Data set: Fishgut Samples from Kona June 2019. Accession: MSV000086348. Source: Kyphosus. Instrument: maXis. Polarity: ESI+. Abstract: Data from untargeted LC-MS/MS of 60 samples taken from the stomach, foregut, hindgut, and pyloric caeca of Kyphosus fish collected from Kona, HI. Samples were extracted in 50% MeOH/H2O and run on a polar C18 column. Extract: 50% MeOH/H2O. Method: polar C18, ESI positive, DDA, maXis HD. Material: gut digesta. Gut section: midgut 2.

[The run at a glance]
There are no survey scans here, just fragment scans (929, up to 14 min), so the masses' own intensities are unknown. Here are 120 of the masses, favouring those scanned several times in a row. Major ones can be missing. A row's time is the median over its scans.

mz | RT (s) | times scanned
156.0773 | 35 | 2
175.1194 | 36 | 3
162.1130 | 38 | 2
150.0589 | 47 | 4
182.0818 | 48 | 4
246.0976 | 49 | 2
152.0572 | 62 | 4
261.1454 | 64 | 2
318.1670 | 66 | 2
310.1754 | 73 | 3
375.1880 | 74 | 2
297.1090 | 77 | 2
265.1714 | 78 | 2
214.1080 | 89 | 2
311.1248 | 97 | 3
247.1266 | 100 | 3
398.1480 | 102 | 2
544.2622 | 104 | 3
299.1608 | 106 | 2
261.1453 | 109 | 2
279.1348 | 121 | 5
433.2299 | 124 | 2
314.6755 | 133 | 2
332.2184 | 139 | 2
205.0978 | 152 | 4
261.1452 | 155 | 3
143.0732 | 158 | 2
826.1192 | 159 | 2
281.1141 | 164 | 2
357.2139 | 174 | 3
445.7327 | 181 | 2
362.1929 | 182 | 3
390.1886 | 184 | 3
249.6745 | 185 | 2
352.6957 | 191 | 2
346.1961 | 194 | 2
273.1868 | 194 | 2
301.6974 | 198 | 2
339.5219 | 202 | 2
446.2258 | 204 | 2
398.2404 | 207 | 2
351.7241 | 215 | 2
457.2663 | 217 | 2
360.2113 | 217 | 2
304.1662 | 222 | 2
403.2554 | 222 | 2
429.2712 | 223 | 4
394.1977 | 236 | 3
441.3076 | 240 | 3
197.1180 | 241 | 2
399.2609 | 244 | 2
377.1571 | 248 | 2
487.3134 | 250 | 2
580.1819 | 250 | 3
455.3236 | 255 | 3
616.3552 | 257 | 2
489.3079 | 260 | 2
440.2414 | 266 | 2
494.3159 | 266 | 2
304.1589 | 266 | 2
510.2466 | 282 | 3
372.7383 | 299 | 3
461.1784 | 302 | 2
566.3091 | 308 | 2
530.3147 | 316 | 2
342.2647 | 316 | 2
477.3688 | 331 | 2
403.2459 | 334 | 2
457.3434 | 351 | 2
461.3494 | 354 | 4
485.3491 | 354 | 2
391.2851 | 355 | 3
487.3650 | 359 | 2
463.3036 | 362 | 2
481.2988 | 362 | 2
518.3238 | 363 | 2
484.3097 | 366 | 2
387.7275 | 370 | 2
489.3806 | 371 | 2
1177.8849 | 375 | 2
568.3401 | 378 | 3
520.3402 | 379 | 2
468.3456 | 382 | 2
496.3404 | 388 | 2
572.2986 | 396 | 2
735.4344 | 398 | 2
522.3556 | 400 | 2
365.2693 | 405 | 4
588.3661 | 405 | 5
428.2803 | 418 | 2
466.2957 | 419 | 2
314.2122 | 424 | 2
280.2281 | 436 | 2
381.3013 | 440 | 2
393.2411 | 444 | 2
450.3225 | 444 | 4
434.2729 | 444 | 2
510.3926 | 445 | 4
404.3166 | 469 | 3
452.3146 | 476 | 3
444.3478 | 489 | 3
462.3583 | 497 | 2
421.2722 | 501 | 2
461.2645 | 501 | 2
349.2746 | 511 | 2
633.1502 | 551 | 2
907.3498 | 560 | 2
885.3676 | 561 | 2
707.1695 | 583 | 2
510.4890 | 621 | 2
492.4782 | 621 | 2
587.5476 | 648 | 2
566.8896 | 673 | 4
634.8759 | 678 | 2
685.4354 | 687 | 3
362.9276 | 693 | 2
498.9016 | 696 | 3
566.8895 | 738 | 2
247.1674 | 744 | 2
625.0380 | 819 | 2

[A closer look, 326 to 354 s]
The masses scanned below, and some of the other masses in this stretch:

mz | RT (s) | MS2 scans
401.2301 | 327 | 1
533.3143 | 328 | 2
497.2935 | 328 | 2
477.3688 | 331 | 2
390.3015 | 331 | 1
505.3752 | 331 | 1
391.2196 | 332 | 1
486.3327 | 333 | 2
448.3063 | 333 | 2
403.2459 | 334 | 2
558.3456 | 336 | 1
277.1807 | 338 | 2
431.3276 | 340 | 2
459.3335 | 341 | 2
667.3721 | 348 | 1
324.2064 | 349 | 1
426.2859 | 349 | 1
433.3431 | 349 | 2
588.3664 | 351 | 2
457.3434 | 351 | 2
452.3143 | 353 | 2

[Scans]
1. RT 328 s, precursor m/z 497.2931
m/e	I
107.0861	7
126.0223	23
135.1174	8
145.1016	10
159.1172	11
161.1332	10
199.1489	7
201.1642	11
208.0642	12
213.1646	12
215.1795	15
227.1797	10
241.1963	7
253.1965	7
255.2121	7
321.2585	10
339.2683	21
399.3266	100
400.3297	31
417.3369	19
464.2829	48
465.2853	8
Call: 5b-Cyprinol sulfate, CC(CCCC(CO)COS(=O)(=O)O)C1CCC2C3C(O)CC4CC(O)CCC4(C)C3CC(O)C12C or a close isomer (C27H48O8S, [M+H-2H2O]+). Likely class: Steroids and steroid derivatives.
Peak assignments:
107.0861 C8H11+
135.1174 C10H15+
145.1016 C11H13+
159.1172 C12H15+
161.1332 C12H17+
199.1489 C15H19+
201.1642 C15H21+
213.1646 C16H21+
215.1795 C16H23+
227.1797 C17H23+
241.1963 C18H25+
253.1965 C19H25+
255.2121 C19H27+
321.2585 C24H33+
339.2683 C24H35O+
399.3266 C27H43O2+ (loss of H2O4S)
417.3369 C27H45O3+ (loss of SO3)
Ranked candidates for C27H48O8S [M+H-2H2O]+:
5b-Cyprinol sulfate, CC(CCCC(CO)COS(=O)(=O)O)C1CCC2C3C(O)CC4CC(O)CCC4(C)C3CC(O)C12C, p=0.29
other, p=0.71

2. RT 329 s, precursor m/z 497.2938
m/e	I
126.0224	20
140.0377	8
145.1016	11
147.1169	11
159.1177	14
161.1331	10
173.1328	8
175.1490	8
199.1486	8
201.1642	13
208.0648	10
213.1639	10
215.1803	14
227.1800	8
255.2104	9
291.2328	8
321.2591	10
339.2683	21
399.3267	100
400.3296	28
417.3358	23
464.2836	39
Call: 5b-Cyprinol sulfate, CC(CCCC(CO)COS(=O)(=O)O)C1CCC2C3C(O)CC4CC(O)CCC4(C)C3CC(O)C12C or a close isomer (C27H48O8S, [M+H-2H2O]+). Likely class: Steroids and steroid derivatives.
Peak assignments:
145.1016 C11H13+
147.1169 C11H15+
159.1177 C12H15+
161.1331 C12H17+
173.1328 C13H17+
175.1490 C13H19+
199.1486 C15H19+
201.1642 C15H21+
213.1639 C16H21+
215.1803 C16H23+
227.1800 C17H23+
255.2104 C19H27+
291.2328 C19H31O2+
321.2591 C24H33+
339.2683 C24H35O+
399.3267 C27H43O2+ (loss of H2O4S)
417.3358 C27H45O3+ (loss of SO3)
Ranked candidates for C27H48O8S [M+H-2H2O]+:
5b-Cyprinol sulfate, CC(CCCC(CO)COS(=O)(=O)O)C1CCC2C3C(O)CC4CC(O)CCC4(C)C3CC(O)C12C, p=0.29
other, p=0.71

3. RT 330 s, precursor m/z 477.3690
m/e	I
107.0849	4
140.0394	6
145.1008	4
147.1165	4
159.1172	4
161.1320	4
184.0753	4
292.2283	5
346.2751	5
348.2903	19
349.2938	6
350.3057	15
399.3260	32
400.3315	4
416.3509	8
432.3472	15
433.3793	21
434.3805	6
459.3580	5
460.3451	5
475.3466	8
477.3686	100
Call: Formula only (level 4): C28H48N2O4, [M+H]+.
Peak assignments:
145.1008 C11H13+
147.1165 C11H15+
159.1172 C12H15+
292.2283 C18H30NO2+ (loss of C10H19NO2)
346.2751 C22H36NO2+ (loss of C6H13NO2)
348.2903 C22H38NO2+ (loss of C6H11NO2)
350.3057 C22H40NO2+ (loss of C6H9NO2)
399.3260 C27H43O2+ (loss of CH6N2O2)
432.3472 C27H46NO3+ (loss of CH3NO)
433.3793 C27H49N2O2+ (loss of CO2)
459.3580 C28H47N2O3+ (loss of H2O)
460.3451 C28H46NO4+ (loss of NH3)
477.3686 C28H49N2O4+ precursor

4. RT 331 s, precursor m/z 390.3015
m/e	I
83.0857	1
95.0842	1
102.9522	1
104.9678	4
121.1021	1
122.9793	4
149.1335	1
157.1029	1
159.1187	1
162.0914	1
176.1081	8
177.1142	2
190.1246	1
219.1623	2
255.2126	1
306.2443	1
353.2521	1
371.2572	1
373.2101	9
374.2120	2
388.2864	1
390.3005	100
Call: Tentative composition C24H40NO3+.

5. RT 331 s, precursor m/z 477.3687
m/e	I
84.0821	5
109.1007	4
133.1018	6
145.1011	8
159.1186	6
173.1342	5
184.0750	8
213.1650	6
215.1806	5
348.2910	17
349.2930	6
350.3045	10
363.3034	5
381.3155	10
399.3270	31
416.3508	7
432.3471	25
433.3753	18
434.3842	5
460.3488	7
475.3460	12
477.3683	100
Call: Precursor loses CH3NO to 432.3471. Low-mass fragments fit 145.1011 C11H13+, 133.1018 C10H13+, 109.1007 C8H13+. No formula scored well. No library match.

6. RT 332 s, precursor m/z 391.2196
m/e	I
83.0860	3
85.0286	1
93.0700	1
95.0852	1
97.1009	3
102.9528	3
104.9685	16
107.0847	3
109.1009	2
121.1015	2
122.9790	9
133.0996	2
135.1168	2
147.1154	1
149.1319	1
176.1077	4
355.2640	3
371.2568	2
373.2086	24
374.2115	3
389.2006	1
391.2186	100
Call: Precursor loses H2O to 373.2086. Low-mass fragments fit 135.1168 C10H15+, 121.1015 C9H13+, 109.1009 C8H13+, 97.1009 C7H13+, 95.0852 C7H11+, 93.0700 C7H9+, 85.0286 C4H5O2+, 83.0860 C6H11+. No formula scored well. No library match.

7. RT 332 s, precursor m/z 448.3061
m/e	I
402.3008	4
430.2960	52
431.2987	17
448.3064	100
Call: Ion formula C26H42NO5+; adduct and structure open.
Peak assignments:
402.3008 C25H40NO3+ (loss of CH2O2)
430.2960 C26H40NO4+ (loss of H2O)
448.3064 C26H42NO5+ precursor

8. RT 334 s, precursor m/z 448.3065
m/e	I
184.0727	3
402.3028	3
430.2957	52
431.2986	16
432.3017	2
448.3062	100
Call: Ion formula C26H42NO5+; adduct and structure open.
Peak assignments:
402.3028 C25H40NO3+ (loss of CH2O2)
430.2957 C26H40NO4+ (loss of H2O)
448.3062 C26H42NO5+ precursor

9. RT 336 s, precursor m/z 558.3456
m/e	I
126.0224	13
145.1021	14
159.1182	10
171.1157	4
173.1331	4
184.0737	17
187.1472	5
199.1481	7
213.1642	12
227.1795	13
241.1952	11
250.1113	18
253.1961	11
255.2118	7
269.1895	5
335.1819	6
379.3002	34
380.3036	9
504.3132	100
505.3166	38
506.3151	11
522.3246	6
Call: [M+H]+ of C29H51NO7S; a weak lead is CC(CCCC(C)C1CCC2C3C(O)CC4CC(O)CCC4(C)C3CC(O)C12C)C(=O)NCCS(=O)(=O)O or something close to it. Likely class: Steroids and steroid derivatives.
Peak assignments:
126.0224 C2H8NO3S+
145.1021 C11H13+
159.1182 C12H15+
173.1331 C13H17+
199.1481 C15H19+
213.1642 C16H21+
227.1795 C17H23+
241.1952 C18H25+
250.1113 C10H20NO4S+
253.1961 C19H25+
255.2118 C19H27+
269.1895 C19H25O+
379.3002 C27H39O+
522.3246 C29H48NO5S+ (loss of 2 H2O)
Ranked candidates for C29H51NO7S [M+H]+:
CC(CCCC(C)C1CCC2C3C(O)CC4CC(O)CCC4(C)C3CC(O)C12C)C(=O)NCCS(=O)(=O)O, p=0.27
CC(CCCC(C)C1C(O)CC2C3C(O)CC4CC(O)CCC4(C)C3CCC21C)C(=O)NCCS(=O)(=O)O (in silico), p=0.06
CC(CCCC(C)C1CCC2C3C(O)CC4CC(O)CC(O)C4(C)C3CCC12C)C(=O)NCCS(=O)(=O)O, p=0.05
other, p=0.62

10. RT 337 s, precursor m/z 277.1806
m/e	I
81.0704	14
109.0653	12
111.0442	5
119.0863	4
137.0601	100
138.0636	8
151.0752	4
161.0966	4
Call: Ion formula C17H25O3+; adduct and structure open.
Peak assignments:
81.0704 C6H9+ (loss of C11H16O3)
109.0653 C7H9O+ (loss of C10H16O2)
111.0442 C6H7O2+ (loss of C11H18O)
119.0863 C9H11+ (loss of C8H14O3)
137.0601 C8H9O2+ (loss of C9H16O)
151.0752 C9H11O2+ (loss of C8H14O)
161.0966 C11H13O+ (loss of C6H12O2)

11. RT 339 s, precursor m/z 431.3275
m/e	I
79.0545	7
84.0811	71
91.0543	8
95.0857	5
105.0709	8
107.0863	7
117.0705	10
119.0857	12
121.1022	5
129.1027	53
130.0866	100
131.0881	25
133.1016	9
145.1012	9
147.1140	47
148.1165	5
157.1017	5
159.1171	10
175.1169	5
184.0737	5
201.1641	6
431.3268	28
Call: C26H42N2O3, seen as [M+H]+: FA 20:5 amide of lysine. Class: N-acyl amide.
Peak assignments:
79.0545 C6H7+
84.0811 C5H10N+
91.0543 C7H7+
95.0857 C7H11+
105.0709 C8H9+
107.0863 C8H11+
117.0705 C9H9+
119.0857 C9H11+
121.1022 C9H13+
129.1027 C6H13N2O+
130.0866 C6H12NO2+
133.1016 C10H13+
145.1012 C11H13+
147.1140 C6H15N2O2+
157.1017 C12H13+
159.1171 C12H15+
201.1641 C15H21+
431.3268 C26H43N2O3+ precursor

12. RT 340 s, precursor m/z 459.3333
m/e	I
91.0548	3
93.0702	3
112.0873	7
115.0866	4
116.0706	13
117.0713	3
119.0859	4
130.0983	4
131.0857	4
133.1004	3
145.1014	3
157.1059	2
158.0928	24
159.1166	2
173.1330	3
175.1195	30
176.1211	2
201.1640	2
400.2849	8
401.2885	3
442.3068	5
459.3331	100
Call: Ion C26H43N4O3+, likely [M+H]+ of C26H42N4O3; structure open. Likely class: Carboxylic acids and derivatives.
Peak assignments:
91.0548 C7H7+
93.0702 C7H9+
112.0873 C5H10N3+
115.0866 C5H11N2O+
116.0706 C5H10NO2+
119.0859 C9H11+
130.0983 C5H12N3O+
131.0857 C10H11+
145.1014 C11H13+
158.0928 C6H12N3O2+
159.1166 C12H15+
173.1330 C13H17+
175.1195 C6H15N4O2+
201.1640 C15H21+
400.2849 C25H38NO3+ (loss of CH5N3)
442.3068 C26H40N3O3+ (loss of NH3)
459.3331 C26H43N4O3+ precursor

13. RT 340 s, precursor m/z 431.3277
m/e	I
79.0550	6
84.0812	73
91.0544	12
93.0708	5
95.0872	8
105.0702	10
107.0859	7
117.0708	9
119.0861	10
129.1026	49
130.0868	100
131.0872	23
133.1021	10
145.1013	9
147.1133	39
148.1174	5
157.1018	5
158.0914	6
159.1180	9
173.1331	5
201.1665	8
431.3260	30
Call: [M+H]+ of FA 20:5 amide of lysine, C26H42N2O3; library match, given at the level the spectrum supports. The chain is known only by its carbons and double bonds. Belongs to N-acyl amide.
Peak assignments:
79.0550 C6H7+
84.0812 C5H10N+
91.0544 C7H7+
93.0708 C7H9+
105.0702 C8H9+
107.0859 C8H11+
117.0708 C9H9+
119.0861 C9H11+
129.1026 C6H13N2O+
130.0868 C6H12NO2+
133.1021 C10H13+
145.1013 C11H13+
147.1133 C6H15N2O2+
157.1018 C12H13+
159.1180 C12H15+
173.1331 C13H17+
431.3260 C26H43N2O3+ precursor

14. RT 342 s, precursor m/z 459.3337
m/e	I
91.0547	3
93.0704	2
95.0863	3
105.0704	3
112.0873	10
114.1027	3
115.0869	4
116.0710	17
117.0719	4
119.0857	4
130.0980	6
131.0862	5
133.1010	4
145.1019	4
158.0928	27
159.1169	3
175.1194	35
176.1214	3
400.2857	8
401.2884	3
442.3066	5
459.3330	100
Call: Ion C26H43N4O3+, likely [M+H]+ of C26H42N4O3; structure open. Likely class: Carboxylic acids and derivatives.
Peak assignments:
91.0547 C7H7+
93.0704 C7H9+
95.0863 C7H11+
105.0704 C8H9+
112.0873 C5H10N3+
114.1027 C5H12N3+
115.0869 C5H11N2O+
116.0710 C5H10NO2+
119.0857 C9H11+
130.0980 C5H12N3O+
131.0862 C10H11+
133.1010 C10H13+
145.1019 C11H13+
158.0928 C6H12N3O2+
159.1169 C12H15+
175.1194 C6H15N4O2+
400.2857 C25H38NO3+ (loss of CH5N3)
442.3066 C26H40N3O3+ (loss of NH3)
459.3330 C26H43N4O3+ precursor

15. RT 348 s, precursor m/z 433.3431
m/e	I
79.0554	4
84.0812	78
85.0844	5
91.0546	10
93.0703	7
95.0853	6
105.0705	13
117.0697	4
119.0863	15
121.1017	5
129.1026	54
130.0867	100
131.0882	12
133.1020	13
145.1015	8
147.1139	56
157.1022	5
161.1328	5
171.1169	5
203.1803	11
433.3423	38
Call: Lipid FA 20:4 amide of lysine (C26H44N2O3, [M+H]+); chains and positions are not fixed.
Peak assignments:
79.0554 C6H7+
84.0812 C5H10N+
91.0546 C7H7+
93.0703 C7H9+
95.0853 C7H11+
105.0705 C8H9+
117.0697 C9H9+
119.0863 C9H11+
121.1017 C9H13+
129.1026 C6H13N2O+
130.0867 C6H12NO2+
133.1020 C10H13+
145.1015 C11H13+
147.1139 C6H15N2O2+
157.1022 C12H13+
161.1328 C12H17+
171.1169 C13H15+
203.1803 C15H23+
433.3423 C26H45N2O3+ precursor

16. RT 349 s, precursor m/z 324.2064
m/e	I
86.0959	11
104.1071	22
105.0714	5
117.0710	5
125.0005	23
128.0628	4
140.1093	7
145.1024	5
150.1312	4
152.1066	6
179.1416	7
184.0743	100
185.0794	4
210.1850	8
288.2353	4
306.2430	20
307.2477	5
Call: Low-mass fragments fit 145.1024 C11H13+, 104.1071 C5H14NO+, 86.0959 C5H12N+. Commonly read as 104.1071 (choline), though other structures fit. No formula scored well. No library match.

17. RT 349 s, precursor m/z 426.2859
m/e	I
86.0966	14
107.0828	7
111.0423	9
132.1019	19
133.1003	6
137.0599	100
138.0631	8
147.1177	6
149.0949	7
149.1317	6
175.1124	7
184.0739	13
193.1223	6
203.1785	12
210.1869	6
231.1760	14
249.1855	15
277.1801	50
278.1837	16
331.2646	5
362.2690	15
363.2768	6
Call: Tentative composition C23H40NO6+.
Peak assignments:
137.0599 C8H9O2+
147.1177 C11H15+
175.1124 C12H15O+
193.1223 C12H17O2+
210.1869 C13H24NO+
231.1760 C16H23O+ (loss of C7H17NO5)
249.1855 C16H25O2+ (loss of C7H15NO4)
277.1801 C17H25O3+ (loss of C6H15NO3)
331.2646 C22H35O2+ (loss of CH5NO4)
362.2690 C22H36NO3+ (loss of CH2O2 + H2O)

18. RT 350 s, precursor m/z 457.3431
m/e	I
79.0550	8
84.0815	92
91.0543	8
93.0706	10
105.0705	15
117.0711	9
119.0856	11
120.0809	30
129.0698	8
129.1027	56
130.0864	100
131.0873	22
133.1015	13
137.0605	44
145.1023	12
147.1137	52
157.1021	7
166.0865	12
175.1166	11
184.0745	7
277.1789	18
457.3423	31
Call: Ion C28H45N2O3+, likely [M+H]+ of C28H44N2O3; structure open. Likely class: Fatty Acyls.
Peak assignments:
79.0550 C6H7+
84.0815 C5H10N+
91.0543 C7H7+
93.0706 C7H9+
105.0705 C8H9+
117.0711 C9H9+
119.0856 C9H11+
120.0809 C8H10N+
129.0698 C10H9+
129.1027 C6H13N2O+
130.0864 C6H12NO2+
133.1015 C10H13+
137.0605 C8H9O2+
145.1023 C11H13+
147.1137 C6H15N2O2+
157.1021 C12H13+
166.0865 C9H12NO2+
457.3423 C28H45N2O3+ precursor

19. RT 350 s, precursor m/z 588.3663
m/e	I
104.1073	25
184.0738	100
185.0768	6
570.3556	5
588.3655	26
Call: Lipid PC 22:3 (C30H54NO8P, [M+H]+); chains and positions are not fixed.
Peak assignments:
104.1073 C5H14NO+
184.0738 C5H15NO4P+
570.3556 C30H53NO7P+ (loss of H2O)
588.3655 C30H55NO8P+ precursor

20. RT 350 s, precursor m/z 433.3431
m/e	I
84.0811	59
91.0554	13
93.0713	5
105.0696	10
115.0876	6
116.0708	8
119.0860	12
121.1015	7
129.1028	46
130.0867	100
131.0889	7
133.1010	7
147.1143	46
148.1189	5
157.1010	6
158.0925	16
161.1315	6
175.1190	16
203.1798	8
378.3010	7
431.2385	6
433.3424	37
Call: Lipid FA 20:4 amide of lysine (C26H44N2O3, [M+H]+); chains and positions are not fixed.
Peak assignments:
84.0811 C5H10N+
91.0554 C7H7+
105.0696 C8H9+
115.0876 C5H11N2O+
116.0708 C5H10NO2+
119.0860 C9H11+
121.1015 C9H13+
129.1028 C6H13N2O+
130.0867 C6H12NO2+
133.1010 C10H13+
147.1143 C6H15N2O2+
157.1010 C12H13+
203.1798 C15H23+
378.3010 C23H40NO3+ (loss of C3H5N)
433.3424 C26H45N2O3+ precursor

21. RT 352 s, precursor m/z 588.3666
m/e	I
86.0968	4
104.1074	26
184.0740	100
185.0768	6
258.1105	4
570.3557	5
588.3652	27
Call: Lipid PC 22:3 (C30H54NO8P, [M+H]+); chains and positions are not fixed.
Peak assignments:
86.0968 C5H12N+
104.1074 C5H14NO+
184.0740 C5H15NO4P+
258.1105 C8H21NO6P+
570.3557 C30H53NO7P+ (loss of H2O)
588.3652 C30H55NO8P+ precursor

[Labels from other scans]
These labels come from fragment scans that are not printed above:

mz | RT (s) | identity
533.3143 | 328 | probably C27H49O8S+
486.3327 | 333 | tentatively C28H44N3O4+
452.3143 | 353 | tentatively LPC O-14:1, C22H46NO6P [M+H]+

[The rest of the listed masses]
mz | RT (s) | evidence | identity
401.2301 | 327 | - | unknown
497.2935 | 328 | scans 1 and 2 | 5b-Cyprinol sulfate or an isomer, C27H48O8S [M+H-2H2O]+
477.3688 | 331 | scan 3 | probably C28H48N2O4 [M+H]+
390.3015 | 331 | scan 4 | tentatively C24H40NO3+
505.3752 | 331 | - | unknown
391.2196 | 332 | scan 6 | unknown
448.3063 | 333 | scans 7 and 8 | C26H42NO5+
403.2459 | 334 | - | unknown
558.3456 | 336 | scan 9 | tentatively CC(CCCC(C)C1CCC2C3C(O)CC4CC(O)CCC4(C)C3CC(O)C12C)C(=O)NCCS(=O)(=O)O or an isomer, C29H51NO7S [M+H]+
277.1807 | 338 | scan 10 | C17H25O3+
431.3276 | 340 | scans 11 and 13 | putatively FA 20:5 amide of lysine, C26H42N2O3 [M+H]+
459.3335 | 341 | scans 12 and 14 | probably C26H42N4O3 [M+H]+
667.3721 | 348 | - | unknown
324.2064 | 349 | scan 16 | unknown
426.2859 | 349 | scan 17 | tentatively C23H40NO6+
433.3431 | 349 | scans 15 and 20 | FA 20:4 amide of lysine, C26H44N2O3 [M+H]+
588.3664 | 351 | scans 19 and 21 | PC 22:3, C30H54NO8P [M+H]+
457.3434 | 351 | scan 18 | probably C28H44N2O3 [M+H]+